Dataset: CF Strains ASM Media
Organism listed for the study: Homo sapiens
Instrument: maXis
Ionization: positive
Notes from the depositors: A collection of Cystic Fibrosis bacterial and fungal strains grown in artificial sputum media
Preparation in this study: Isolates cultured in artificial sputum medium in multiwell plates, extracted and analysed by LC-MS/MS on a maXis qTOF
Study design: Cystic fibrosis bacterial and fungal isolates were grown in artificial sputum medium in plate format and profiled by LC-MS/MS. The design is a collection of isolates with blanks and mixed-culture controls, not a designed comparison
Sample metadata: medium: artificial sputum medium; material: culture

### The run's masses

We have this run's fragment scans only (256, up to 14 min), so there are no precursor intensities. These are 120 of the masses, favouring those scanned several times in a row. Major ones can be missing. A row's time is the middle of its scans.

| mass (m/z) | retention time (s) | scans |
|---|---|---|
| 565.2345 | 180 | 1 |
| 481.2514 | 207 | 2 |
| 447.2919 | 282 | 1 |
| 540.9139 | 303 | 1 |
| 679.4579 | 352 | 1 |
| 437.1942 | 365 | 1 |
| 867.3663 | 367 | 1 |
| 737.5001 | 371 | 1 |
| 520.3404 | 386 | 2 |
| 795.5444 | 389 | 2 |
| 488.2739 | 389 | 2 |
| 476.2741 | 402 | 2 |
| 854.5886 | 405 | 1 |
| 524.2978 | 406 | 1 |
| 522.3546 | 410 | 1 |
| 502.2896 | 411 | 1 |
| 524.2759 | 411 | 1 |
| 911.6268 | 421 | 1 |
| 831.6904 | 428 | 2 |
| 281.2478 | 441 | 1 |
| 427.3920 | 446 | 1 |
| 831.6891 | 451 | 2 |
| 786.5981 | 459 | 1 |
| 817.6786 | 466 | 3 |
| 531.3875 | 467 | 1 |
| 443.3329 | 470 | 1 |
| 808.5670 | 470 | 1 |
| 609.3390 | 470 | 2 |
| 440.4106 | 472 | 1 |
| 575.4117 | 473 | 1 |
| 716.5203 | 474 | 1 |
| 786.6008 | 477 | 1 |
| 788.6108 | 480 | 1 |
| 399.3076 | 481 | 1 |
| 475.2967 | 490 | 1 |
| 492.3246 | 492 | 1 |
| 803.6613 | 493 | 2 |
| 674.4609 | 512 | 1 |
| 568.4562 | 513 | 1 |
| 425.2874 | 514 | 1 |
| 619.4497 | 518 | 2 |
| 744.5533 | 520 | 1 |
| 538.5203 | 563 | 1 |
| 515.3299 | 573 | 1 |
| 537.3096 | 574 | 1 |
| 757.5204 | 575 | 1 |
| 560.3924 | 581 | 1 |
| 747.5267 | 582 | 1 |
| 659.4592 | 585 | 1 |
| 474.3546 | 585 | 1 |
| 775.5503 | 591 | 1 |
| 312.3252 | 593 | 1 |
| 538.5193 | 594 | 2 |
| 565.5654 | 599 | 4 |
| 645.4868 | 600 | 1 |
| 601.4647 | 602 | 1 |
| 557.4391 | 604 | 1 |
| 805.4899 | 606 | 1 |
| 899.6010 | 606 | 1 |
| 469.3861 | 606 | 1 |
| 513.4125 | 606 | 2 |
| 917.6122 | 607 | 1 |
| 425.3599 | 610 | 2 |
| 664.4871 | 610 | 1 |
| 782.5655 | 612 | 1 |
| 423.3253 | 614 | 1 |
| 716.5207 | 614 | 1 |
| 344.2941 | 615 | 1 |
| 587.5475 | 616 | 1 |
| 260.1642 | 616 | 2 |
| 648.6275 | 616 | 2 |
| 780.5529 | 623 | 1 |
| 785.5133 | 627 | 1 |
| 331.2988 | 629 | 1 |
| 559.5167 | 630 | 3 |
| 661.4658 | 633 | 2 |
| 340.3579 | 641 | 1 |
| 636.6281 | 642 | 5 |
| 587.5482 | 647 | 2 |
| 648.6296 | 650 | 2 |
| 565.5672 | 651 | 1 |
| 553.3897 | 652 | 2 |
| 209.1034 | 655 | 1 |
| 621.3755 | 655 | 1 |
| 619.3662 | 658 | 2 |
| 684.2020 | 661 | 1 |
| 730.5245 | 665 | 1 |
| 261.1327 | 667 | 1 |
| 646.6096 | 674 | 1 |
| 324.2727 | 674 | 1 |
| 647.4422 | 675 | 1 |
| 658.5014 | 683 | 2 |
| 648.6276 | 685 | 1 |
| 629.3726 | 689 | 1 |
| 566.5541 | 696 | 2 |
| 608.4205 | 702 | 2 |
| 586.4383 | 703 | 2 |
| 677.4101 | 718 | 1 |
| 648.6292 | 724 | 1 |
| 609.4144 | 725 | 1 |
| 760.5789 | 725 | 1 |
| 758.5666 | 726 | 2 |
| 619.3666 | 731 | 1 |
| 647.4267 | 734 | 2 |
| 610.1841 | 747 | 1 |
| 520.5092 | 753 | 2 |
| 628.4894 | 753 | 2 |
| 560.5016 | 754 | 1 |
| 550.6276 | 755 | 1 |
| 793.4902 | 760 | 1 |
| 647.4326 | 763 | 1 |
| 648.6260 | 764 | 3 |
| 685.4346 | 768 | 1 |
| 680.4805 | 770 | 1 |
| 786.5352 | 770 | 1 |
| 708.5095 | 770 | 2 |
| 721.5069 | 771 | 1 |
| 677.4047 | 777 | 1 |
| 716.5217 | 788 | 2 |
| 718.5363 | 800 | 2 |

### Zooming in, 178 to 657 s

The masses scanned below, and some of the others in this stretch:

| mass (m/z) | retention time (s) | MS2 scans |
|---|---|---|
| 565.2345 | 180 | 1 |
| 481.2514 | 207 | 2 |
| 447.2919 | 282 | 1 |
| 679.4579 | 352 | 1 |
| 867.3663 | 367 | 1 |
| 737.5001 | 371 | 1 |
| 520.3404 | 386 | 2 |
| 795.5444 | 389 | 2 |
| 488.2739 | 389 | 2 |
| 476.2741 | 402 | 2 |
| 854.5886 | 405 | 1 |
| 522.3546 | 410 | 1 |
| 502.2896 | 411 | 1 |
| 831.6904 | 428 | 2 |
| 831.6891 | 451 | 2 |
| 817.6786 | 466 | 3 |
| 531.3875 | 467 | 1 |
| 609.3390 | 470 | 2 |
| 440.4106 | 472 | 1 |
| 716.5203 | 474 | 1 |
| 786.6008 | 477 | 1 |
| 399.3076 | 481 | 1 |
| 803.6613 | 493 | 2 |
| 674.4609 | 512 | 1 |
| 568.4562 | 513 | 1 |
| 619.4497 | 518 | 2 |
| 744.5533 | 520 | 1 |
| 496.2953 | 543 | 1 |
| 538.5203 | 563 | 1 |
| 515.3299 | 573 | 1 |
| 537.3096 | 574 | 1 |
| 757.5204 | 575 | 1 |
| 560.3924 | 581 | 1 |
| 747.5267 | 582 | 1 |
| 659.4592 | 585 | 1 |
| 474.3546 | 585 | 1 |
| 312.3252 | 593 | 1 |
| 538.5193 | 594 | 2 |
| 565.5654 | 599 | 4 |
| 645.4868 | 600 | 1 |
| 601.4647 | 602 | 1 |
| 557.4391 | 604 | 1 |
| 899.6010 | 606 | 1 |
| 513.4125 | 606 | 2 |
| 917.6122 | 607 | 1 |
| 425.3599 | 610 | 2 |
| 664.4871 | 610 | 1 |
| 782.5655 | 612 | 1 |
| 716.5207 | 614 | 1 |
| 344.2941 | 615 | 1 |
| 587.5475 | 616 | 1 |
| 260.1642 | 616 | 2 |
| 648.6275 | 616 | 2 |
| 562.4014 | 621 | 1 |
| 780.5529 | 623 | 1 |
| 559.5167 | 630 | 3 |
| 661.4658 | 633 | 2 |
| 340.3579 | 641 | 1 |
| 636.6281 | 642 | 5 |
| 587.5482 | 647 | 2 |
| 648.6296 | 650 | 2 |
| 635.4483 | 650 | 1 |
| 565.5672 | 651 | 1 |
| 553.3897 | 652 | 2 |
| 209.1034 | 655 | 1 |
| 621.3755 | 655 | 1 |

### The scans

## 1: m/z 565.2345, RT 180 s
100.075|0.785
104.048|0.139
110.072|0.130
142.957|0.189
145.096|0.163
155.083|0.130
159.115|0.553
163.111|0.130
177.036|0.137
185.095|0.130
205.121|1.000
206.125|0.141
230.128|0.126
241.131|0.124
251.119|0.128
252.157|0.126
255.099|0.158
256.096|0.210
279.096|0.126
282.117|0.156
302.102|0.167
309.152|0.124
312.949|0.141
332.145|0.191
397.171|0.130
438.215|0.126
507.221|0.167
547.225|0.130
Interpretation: [M+H]+ of C22H36N4O13: Aerobactin, CC(=O)N(O)CCCCC(NC(=O)CC(O)(CC(=O)NC(CCCCN(O)C(C)=O)C(=O)O)C(=O)O)C(=O)O.
Candidates for C22H36N4O13 [M+H]+, with the chance of each: Aerobactin, CC(=O)N(O)CCCCC(NC(=O)CC(O)(CC(=O)NC(CCCCN(O)C(C)=O)C(=O)O)C(=O)O)C(=O)O 100%; something else 0%
Assigned peaks: 100.075: C5H10NO+; 104.048: C7H6N+; 110.072: C5H8N3+; 145.096: C6H13N2O2+; 155.083: C7H11N2O2+; 230.128: C13H16N3O+; 251.119: C16H15N2O+; 252.157: C9H22N3O5+; 255.099: C11H15N2O5+; 279.096: C13H15N2O5+; 302.102: C16H16NO5+; 332.145: C13H22N3O7+; 507.221: C21H35N2O12+; 547.225: C22H35N4O12+

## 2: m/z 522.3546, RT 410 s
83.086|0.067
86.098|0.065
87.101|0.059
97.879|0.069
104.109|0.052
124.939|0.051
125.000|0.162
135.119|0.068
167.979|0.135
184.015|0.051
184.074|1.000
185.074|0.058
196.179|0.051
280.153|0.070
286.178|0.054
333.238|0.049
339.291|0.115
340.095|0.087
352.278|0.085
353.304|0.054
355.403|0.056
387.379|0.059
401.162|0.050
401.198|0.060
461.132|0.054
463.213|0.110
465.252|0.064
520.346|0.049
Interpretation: The ion is C26H53NO7P+.
Assigned peaks: 83.086: C6H11+; 125.000: C2H6O4P+; 184.015: C7H7NO3P+; 280.153: C15H22NO4+; 339.291: C21H39O3+; 353.304: C22H41O3+

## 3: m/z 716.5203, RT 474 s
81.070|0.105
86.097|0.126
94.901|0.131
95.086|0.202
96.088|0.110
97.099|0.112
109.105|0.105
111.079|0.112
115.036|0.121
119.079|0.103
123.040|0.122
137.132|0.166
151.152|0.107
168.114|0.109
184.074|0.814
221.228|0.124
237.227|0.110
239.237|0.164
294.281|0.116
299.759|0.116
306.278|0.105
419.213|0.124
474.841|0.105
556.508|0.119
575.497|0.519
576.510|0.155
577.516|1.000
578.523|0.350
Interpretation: The ion is C39H75NO8P+.
Assigned peaks: 81.070: C6H9+; 86.097: C5H12N+; 95.086: C7H11+; 137.132: C10H17+; 184.074: C5H15NO4P+; 221.228: C16H29+; 239.237: C16H31O+; 294.281: C19H36NO+; 306.278: C20H36NO+; 556.508: C37H66NO2+; 576.510: C33H71NO4P+; 577.516: C37H69O4+

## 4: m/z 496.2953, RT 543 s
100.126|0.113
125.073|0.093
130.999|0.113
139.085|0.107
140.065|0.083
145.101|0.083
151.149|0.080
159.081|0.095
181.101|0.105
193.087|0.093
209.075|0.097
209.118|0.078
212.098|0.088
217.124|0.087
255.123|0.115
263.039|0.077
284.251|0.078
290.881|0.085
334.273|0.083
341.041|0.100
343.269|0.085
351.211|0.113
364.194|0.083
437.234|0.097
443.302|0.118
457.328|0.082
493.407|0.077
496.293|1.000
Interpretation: Best ion formula, uncertain: C28H44NNaO3P+. This ion alone may not settle the call.

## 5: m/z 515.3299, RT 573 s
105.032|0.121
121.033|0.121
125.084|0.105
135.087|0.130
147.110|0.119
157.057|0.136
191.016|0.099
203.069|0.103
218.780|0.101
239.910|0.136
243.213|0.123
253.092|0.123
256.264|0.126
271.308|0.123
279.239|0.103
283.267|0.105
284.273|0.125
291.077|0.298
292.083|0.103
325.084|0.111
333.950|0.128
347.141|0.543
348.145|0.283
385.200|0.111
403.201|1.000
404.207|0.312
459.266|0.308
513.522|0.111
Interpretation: Best ion formula, uncertain: C31H48O4P+.

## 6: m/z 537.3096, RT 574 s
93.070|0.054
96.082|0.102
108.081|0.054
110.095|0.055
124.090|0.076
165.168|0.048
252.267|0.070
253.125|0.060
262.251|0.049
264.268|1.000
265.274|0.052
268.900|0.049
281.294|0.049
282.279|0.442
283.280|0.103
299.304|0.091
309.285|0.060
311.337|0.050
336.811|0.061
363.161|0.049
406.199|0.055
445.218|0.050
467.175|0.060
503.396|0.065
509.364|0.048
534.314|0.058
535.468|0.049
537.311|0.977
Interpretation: Best ion formula, uncertain: C33H42N2NaO3+. This ion alone may not settle the call.
Assigned peaks: 93.070: C7H9+; 96.082: C6H10N+; 108.081: C7H10N+; 110.095: C5H13NNa+; 252.267: C17H34N+; 537.311: C33H42N2NaO3+ (precursor)

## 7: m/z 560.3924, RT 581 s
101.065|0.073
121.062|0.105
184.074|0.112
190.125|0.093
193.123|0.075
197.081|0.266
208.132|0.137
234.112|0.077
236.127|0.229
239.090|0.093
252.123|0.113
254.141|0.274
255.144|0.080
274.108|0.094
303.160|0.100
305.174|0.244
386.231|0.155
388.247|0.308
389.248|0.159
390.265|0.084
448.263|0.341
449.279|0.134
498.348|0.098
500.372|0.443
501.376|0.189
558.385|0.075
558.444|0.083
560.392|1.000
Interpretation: Likely formula C31H55NO6 ([M+Na]+, ion C31H55NNaO6+).
Assigned peaks: 121.062: C6H10NaO+; 193.123: C12H17O2+; 197.081: C10H13O4+; 252.123: C13H18NO4+; 254.141: C13H20NO4+; 303.160: C18H23O4+; 386.231: C21H33NNaO4+; 388.247: C21H35NNaO4+; 500.372: C29H51NNaO4+; 560.392: C31H55NNaO6+ (precursor)

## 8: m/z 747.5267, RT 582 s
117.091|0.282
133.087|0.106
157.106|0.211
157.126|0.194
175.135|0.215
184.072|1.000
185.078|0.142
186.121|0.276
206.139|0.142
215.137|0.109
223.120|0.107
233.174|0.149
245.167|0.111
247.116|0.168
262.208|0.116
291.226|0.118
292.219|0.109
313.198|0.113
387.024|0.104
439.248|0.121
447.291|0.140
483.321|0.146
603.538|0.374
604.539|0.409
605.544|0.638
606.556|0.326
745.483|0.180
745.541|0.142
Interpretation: Best ion formula, uncertain: C39H76N2O9P+. This ion alone may not settle the call.
Assigned peaks: 117.091: C6H13O2+; 184.072: C5H15NO4P+; 206.139: C9H20NO4+; 215.137: C10H19N2O3+; 223.120: C8H20N2O3P+; 233.174: C12H25O4+; 247.116: C11H19O6+; 439.248: C20H40O8P+; 447.291: C23H44O6P+; 605.544: C34H73N2O6+

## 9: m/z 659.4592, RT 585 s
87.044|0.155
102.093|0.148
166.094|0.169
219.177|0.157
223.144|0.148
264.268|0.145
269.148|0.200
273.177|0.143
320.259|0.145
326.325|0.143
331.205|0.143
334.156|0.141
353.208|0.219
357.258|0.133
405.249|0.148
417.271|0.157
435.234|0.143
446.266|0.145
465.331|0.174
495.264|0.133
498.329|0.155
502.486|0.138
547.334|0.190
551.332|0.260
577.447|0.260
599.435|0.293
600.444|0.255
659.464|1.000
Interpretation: Likely formula C36H64N2O7 ([M+Na]+, ion C36H64N2NaO7+). This scan alone may not settle the call.
Assigned peaks: 87.044: C4H7O2+; 102.093: C5H12NO+; 273.177: C11H26N2NaO4+; 320.259: C20H34NO2+; 417.271: C22H38N2NaO4+; 547.334: C28H48N2NaO7+; 599.435: C34H60N2NaO5+; 659.464: C36H64N2NaO7+ (precursor)

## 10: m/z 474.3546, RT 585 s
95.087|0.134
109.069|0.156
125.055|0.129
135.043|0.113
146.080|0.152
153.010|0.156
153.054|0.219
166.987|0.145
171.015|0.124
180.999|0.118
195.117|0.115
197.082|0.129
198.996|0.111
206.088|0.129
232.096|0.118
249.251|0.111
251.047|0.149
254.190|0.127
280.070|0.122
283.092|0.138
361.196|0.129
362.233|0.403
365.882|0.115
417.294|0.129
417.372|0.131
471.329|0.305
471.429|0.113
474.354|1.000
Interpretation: Best ion formula, uncertain: C29H48NO4+. This scan alone may not settle the call.

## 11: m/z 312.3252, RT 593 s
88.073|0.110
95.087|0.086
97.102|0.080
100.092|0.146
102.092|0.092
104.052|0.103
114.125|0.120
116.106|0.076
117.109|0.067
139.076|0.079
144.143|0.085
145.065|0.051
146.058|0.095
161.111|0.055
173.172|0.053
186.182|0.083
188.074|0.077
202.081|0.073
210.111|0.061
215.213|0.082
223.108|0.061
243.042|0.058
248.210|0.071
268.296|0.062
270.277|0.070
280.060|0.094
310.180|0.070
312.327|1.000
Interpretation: Best ion formula, uncertain: C20H42NO+. This scan alone may not settle the call.

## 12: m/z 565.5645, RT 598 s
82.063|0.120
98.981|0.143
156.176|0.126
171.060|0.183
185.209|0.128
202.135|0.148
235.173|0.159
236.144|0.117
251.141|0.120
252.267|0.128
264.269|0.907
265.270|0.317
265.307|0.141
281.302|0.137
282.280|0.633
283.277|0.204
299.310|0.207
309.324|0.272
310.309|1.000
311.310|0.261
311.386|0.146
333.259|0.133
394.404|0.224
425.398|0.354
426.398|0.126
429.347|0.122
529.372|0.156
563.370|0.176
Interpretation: Best ion formula, uncertain: C36H73N2O2+. This scan alone may not settle the call.

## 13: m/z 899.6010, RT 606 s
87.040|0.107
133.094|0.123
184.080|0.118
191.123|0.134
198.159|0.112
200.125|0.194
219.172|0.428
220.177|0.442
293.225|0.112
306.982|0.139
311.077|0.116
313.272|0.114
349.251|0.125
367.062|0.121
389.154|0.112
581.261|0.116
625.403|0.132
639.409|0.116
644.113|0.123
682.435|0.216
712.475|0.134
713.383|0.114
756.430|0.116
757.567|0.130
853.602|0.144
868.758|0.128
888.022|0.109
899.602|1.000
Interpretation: Best ion formula, uncertain: C56H83O9+. This ion alone may not settle the call.

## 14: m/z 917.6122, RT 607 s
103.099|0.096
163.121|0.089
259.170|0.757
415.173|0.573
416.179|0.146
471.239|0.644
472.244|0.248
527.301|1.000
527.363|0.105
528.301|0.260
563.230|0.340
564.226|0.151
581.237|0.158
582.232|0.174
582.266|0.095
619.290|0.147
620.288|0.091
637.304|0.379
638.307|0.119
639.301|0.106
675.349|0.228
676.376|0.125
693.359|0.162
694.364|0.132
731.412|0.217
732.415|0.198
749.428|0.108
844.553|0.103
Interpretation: [M+H]+ of C56H84O10; best candidate, uncertain: CC(C)(C)c1cc(CCC(=O)OCC(CO)(COC(=O)CCc2cc(C(C)(C)C)c(O)c(C(C)(C)C)c2)COC(=O)CCc2cc(C(C)(C)C)c(O)c(C(C)(C)C)c2)cc(C(C)(C)C)c1O.
Candidates for C56H84O10 [M+H]+, with the chance of each: CC(C)(C)c1cc(CCC(=O)OCC(CO)(COC(=O)CCc2cc(C(C)(C)C)c(O)c(C(C)(C)C)c2)COC(=O)CCc2cc(C(C)(C)C)c(O)c(C(C)(C)C)c2)cc(C(C)(C)C)c1O 69%; something else 31%
Assigned peaks: 259.170: C17H23O2+; 415.173: C23H27O7+; 471.239: C27H35O7+; 527.301: C31H43O7+; 563.230: C32H35O9+; 581.237: C32H37O10+; 619.290: C36H43O9+; 637.304: C36H45O10+; 675.349: C40H51O9+; 693.359: C40H53O10+; 731.412: C44H59O9+; 749.428: C44H61O10+

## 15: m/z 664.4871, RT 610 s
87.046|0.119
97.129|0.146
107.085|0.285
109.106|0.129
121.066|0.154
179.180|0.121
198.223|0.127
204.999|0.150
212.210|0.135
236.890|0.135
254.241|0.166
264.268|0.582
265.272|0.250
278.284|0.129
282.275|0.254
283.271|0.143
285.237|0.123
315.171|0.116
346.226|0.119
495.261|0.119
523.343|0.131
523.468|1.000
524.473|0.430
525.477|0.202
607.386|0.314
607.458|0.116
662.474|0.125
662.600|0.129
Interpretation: Best ion formula, uncertain: C35H71NO8P+.
Assigned peaks: 107.085: C8H11+; 121.066: C8H9O+; 179.180: C13H23+; 198.223: C13H28N+; 264.268: C18H34N+; 278.284: C19H36N+; 315.171: C16H28O4P+; 523.343: C26H52O8P+

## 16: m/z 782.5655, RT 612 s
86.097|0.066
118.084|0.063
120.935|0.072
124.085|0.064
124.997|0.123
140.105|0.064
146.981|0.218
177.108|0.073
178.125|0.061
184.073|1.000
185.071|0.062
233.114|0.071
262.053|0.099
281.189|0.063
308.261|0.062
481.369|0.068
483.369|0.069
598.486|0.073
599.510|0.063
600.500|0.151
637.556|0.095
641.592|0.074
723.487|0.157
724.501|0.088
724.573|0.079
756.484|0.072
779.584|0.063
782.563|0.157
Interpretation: Likely formula C44H80NO8P ([M+H]+, ion C44H81NO8P+).
Assigned peaks: 86.097: C5H12N+; 184.073: C5H15NO4P+; 598.486: C38H64NO4+; 600.500: C38H66NO4+; 641.592: C43H77O3+; 782.563: C44H81NO8P+ (precursor)

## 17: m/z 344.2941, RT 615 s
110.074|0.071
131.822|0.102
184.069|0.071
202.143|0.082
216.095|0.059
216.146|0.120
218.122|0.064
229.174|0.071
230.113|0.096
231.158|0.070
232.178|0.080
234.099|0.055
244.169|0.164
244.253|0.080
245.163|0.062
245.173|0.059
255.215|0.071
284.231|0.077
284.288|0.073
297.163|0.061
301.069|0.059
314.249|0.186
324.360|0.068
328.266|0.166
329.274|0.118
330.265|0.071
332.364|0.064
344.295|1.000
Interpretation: Best ion formula, uncertain: C23H38NO+.

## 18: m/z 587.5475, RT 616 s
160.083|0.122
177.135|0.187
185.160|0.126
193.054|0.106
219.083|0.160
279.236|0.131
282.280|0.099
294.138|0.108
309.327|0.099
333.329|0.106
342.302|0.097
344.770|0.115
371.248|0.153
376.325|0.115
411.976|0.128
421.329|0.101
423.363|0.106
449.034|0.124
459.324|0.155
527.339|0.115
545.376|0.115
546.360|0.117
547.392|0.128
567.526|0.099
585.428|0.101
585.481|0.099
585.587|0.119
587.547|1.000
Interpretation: Best ion formula, uncertain: C36H72N2NaO2+. This ion alone may not settle the call. Some main peaks are unassigned, so the spectrum may be mixed.

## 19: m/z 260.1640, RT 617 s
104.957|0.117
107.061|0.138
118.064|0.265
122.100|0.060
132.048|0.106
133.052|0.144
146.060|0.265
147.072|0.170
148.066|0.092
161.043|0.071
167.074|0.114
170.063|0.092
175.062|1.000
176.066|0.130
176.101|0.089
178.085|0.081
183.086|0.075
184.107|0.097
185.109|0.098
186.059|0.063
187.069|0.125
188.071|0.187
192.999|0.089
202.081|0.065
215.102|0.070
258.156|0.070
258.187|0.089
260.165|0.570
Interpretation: Tentatively 2-heptyl-3-hydroxy-4(1H)-Quinolone, CCCCCCCc1nc2ccccc2c(O)c1O or a related isomer (C16H21NO2, [M+H]+).
Candidates for C16H21NO2 [M+H]+, with the chance of each: 2-heptyl-3-hydroxy-4(1H)-Quinolone, CCCCCCCc1nc2ccccc2c(O)c1O 43%; something else 57%
Assigned peaks: 118.064: C8H8N+; 146.060: C9H8NO+; 178.085: C10H12NO2+; 188.071: C11H10NO2+; 260.165: C16H22NO2+ (precursor)

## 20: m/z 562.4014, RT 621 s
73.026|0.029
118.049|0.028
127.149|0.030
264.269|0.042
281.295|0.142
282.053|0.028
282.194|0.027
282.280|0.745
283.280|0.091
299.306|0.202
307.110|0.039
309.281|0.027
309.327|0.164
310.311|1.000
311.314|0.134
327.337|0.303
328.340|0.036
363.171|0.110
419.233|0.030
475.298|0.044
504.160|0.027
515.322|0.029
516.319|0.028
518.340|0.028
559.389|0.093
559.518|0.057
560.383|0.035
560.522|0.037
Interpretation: Best ion formula, uncertain: C33H57NO4P+.
Candidates for C33H53O4P [M+NH4]+, with the chance of each: bis(2,4-ditert-butylphenyl) pentyl phosphate, CCCCCOP(=O)(Oc1ccc(C(C)(C)C)cc1C(C)(C)C)Oc1ccc(C(C)(C)C)cc1C(C)(C)C 12%; something else 88%
Assigned peaks: 264.269: C18H34N+; 282.280: C18H36NO+; 310.311: C20H40NO+; 363.171: C20H28O4P+; 475.298: C28H44O4P+

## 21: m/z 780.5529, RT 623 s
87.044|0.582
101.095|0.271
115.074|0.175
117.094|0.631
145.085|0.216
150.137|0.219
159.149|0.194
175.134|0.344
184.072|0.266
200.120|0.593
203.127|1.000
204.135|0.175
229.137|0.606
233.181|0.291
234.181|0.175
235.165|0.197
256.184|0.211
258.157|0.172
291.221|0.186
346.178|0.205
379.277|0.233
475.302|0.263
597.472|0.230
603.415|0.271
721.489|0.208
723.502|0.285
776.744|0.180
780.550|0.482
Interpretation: Best ion formula, uncertain: C44H79NO8P+.
Assigned peaks: 87.044: C4H7O2+; 101.095: C6H13O+; 115.074: C6H11O2+; 145.085: C7H13O3+; 175.134: C9H19O3+; 184.072: C5H15NO4P+; 203.127: C10H19O4+; 603.415: C36H60O5P+; 723.502: C41H72O8P+; 780.550: C44H79NO8P+ (precursor)

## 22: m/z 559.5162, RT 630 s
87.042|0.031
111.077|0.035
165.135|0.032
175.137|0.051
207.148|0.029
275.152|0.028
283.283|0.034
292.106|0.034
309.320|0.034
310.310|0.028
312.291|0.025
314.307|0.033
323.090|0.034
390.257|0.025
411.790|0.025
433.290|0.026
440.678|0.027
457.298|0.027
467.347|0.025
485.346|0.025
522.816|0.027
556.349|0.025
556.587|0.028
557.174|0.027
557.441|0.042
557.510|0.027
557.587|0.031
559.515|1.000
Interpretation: Best ion formula, uncertain: C34H68N2NaO2+. This ion alone may not settle the call.

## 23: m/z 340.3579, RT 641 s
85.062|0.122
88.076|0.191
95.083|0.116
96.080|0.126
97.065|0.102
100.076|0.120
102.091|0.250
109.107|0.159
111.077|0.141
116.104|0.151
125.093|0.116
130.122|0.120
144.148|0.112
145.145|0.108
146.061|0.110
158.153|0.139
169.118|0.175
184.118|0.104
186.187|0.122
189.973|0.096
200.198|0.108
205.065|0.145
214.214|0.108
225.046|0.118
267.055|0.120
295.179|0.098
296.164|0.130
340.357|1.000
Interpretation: Best ion formula, uncertain: C22H46NO+.

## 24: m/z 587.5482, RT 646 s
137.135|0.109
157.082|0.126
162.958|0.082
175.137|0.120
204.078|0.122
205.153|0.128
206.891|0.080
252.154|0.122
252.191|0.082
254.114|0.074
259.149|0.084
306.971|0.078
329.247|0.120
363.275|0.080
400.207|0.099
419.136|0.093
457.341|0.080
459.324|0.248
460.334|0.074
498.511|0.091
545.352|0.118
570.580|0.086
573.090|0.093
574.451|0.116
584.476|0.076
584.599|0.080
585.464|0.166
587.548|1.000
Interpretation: Best ion formula, uncertain: C36H72N2NaO2+. This ion alone may not settle the call.

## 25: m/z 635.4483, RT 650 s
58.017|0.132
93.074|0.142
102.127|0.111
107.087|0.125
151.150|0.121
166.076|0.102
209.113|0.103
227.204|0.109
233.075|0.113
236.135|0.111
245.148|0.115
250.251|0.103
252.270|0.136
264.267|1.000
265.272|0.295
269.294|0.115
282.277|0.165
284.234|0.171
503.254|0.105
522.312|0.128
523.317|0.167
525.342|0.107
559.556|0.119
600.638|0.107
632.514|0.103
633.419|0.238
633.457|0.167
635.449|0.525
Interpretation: Fragments with one fitting formula: 151.150 C11H19+, 102.127 C6H16N+.

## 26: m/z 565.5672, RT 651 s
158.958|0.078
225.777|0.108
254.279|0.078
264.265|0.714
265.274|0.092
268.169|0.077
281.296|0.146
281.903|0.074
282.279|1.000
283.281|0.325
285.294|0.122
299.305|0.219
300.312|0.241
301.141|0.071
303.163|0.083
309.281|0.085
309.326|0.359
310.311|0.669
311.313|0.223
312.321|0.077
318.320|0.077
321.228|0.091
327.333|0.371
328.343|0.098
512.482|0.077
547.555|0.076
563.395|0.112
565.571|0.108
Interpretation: Tentatively N-[2-(hexadecanoylamino)ethyl]octadecanamide, CCCCCCCCCCCCCCCCCC(=O)NCCNC(=O)CCCCCCCCCCCCCCC or a related isomer (C36H72N2O2, [M+H]+).
Assigned peaks: 281.296: C18H37N2+; 282.279: C18H36NO+; 299.305: C18H39N2O+; 309.281: C20H37O2+; 309.326: C20H41N2+; 310.311: C20H40NO+; 547.555: C36H71N2O+; 565.571: C36H73N2O2+ (precursor)

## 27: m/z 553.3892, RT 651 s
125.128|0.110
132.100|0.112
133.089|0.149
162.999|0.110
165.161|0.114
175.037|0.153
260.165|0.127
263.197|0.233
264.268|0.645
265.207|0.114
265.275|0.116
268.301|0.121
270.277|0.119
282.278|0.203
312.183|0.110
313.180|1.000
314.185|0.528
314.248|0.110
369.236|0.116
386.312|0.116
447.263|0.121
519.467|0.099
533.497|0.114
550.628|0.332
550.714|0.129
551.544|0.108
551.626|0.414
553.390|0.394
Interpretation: Best ion formula, uncertain: C33H54NaO5+. This scan alone may not settle the call. Some main peaks are unassigned, so the spectrum may be mixed.

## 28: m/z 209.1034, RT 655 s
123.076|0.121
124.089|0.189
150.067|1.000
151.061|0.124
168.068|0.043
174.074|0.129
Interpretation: Formula candidates: C9H13N4O2+, score 0.26.

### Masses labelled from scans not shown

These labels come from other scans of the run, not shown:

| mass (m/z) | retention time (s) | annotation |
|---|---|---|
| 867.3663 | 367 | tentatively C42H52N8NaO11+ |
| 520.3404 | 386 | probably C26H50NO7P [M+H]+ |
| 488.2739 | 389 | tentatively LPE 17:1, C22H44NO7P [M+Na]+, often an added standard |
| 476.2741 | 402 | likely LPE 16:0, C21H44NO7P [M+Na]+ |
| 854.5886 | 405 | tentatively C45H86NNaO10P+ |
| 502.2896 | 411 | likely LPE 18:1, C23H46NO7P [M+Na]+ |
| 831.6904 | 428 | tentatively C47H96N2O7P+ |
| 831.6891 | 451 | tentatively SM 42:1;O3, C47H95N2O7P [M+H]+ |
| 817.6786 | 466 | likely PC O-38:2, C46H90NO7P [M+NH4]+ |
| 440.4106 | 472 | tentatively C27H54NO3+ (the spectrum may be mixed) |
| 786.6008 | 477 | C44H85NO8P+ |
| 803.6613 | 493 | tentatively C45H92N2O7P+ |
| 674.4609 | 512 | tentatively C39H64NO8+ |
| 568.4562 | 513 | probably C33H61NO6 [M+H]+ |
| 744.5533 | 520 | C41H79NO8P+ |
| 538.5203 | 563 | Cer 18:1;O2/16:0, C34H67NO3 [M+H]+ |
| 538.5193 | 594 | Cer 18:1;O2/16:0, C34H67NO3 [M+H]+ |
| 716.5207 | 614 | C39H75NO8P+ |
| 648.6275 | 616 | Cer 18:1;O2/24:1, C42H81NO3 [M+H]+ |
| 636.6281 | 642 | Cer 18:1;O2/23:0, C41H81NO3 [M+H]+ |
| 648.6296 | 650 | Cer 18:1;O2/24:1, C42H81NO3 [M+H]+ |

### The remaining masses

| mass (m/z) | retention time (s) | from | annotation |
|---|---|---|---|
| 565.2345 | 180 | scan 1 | Aerobactin, C22H36N4O13 [M+H]+ |
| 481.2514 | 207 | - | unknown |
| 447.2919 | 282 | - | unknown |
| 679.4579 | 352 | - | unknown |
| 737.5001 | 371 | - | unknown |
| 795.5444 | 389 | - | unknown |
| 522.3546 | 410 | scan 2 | C26H53NO7P+ |
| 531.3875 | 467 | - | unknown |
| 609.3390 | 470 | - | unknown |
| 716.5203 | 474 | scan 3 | C39H75NO8P+ |
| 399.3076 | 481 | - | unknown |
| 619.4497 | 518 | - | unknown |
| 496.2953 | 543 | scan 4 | tentatively C28H44NNaO3P+ |
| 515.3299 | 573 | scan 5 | tentatively C31H48O4P+ |
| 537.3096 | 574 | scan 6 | tentatively C33H42N2NaO3+ |
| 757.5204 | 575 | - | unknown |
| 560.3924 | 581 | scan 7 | probably C31H55NO6 [M+Na]+ |
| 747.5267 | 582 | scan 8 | tentatively C39H76N2O9P+ |
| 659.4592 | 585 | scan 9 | probably C36H64N2O7 [M+Na]+ |
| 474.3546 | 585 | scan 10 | tentatively C29H48NO4+ |
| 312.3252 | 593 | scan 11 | tentatively C20H42NO+ |
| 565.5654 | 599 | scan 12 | tentatively C36H73N2O2+ |
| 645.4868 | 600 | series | likely a PEG-type polymer or detergent, one of a series with steps of C2H4O |
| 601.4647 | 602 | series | likely a PEG-type polymer or detergent, one of a series with steps of C2H4O |
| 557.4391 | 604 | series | likely a PEG-type polymer or detergent, one of a series with steps of C2H4O |
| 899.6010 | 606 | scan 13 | tentatively C56H83O9+ |
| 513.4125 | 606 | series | likely a PEG-type polymer or detergent, one of a series with steps of C2H4O |
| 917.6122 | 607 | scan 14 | tentatively CC(C)(C)c1cc(CCC(=O)OCC(CO)(COC(=O)CCc2cc(C(C)(C)C)c(O)c(C(C)(C)C)c2)COC(=O)CCc2cc(C(C)(C)C)c(O)c(C(C)(C)C)c2)cc(C(C)(C)C)c1O, C56H84O10 [M+H]+, usually a lab contaminant |
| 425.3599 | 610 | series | likely a PEG-type polymer or detergent, one of a series with steps of C2H4O |
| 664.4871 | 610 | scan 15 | tentatively C35H71NO8P+ |
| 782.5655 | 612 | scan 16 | probably C44H80NO8P [M+H]+ |
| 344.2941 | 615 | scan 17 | tentatively C23H38NO+ |
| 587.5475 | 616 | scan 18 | tentatively C36H72N2NaO2+ (the spectrum may be mixed) |
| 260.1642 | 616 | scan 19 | tentatively 2-heptyl-3-hydroxy-4(1H)-Quinolone or an isomer, C16H21NO2 [M+H]+ |
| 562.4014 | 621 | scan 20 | tentatively C33H57NO4P+ |
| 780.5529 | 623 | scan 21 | tentatively C44H79NO8P+ |
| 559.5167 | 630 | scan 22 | tentatively C34H68N2NaO2+ |
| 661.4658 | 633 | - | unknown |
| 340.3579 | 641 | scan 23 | tentatively C22H46NO+ |
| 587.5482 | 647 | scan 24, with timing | probably [M+Na]+ of the molecule that gives 565.5672 (tentatively N-[2-(hexadecanoylamino)ethyl]octadecanamide or an isomer), usually a lab contaminant |
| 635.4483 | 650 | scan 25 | unknown |
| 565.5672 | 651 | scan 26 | tentatively N-[2-(hexadecanoylamino)ethyl]octadecanamide or an isomer, C36H72N2O2 [M+H]+, usually a lab contaminant |
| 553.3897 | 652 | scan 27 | tentatively C33H54NaO5+ (the spectrum may be mixed) |
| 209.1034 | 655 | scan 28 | unknown |
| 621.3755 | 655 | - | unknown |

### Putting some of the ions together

- At 651 s, 2 masses probably come from one molecule, tentatively N-[2-(hexadecanoylamino)ethyl]octadecanamide or an isomer (C36H72N2O2), usually a lab contaminant: 565.5672 [M+H]+ and 587.5482 [M+Na]+.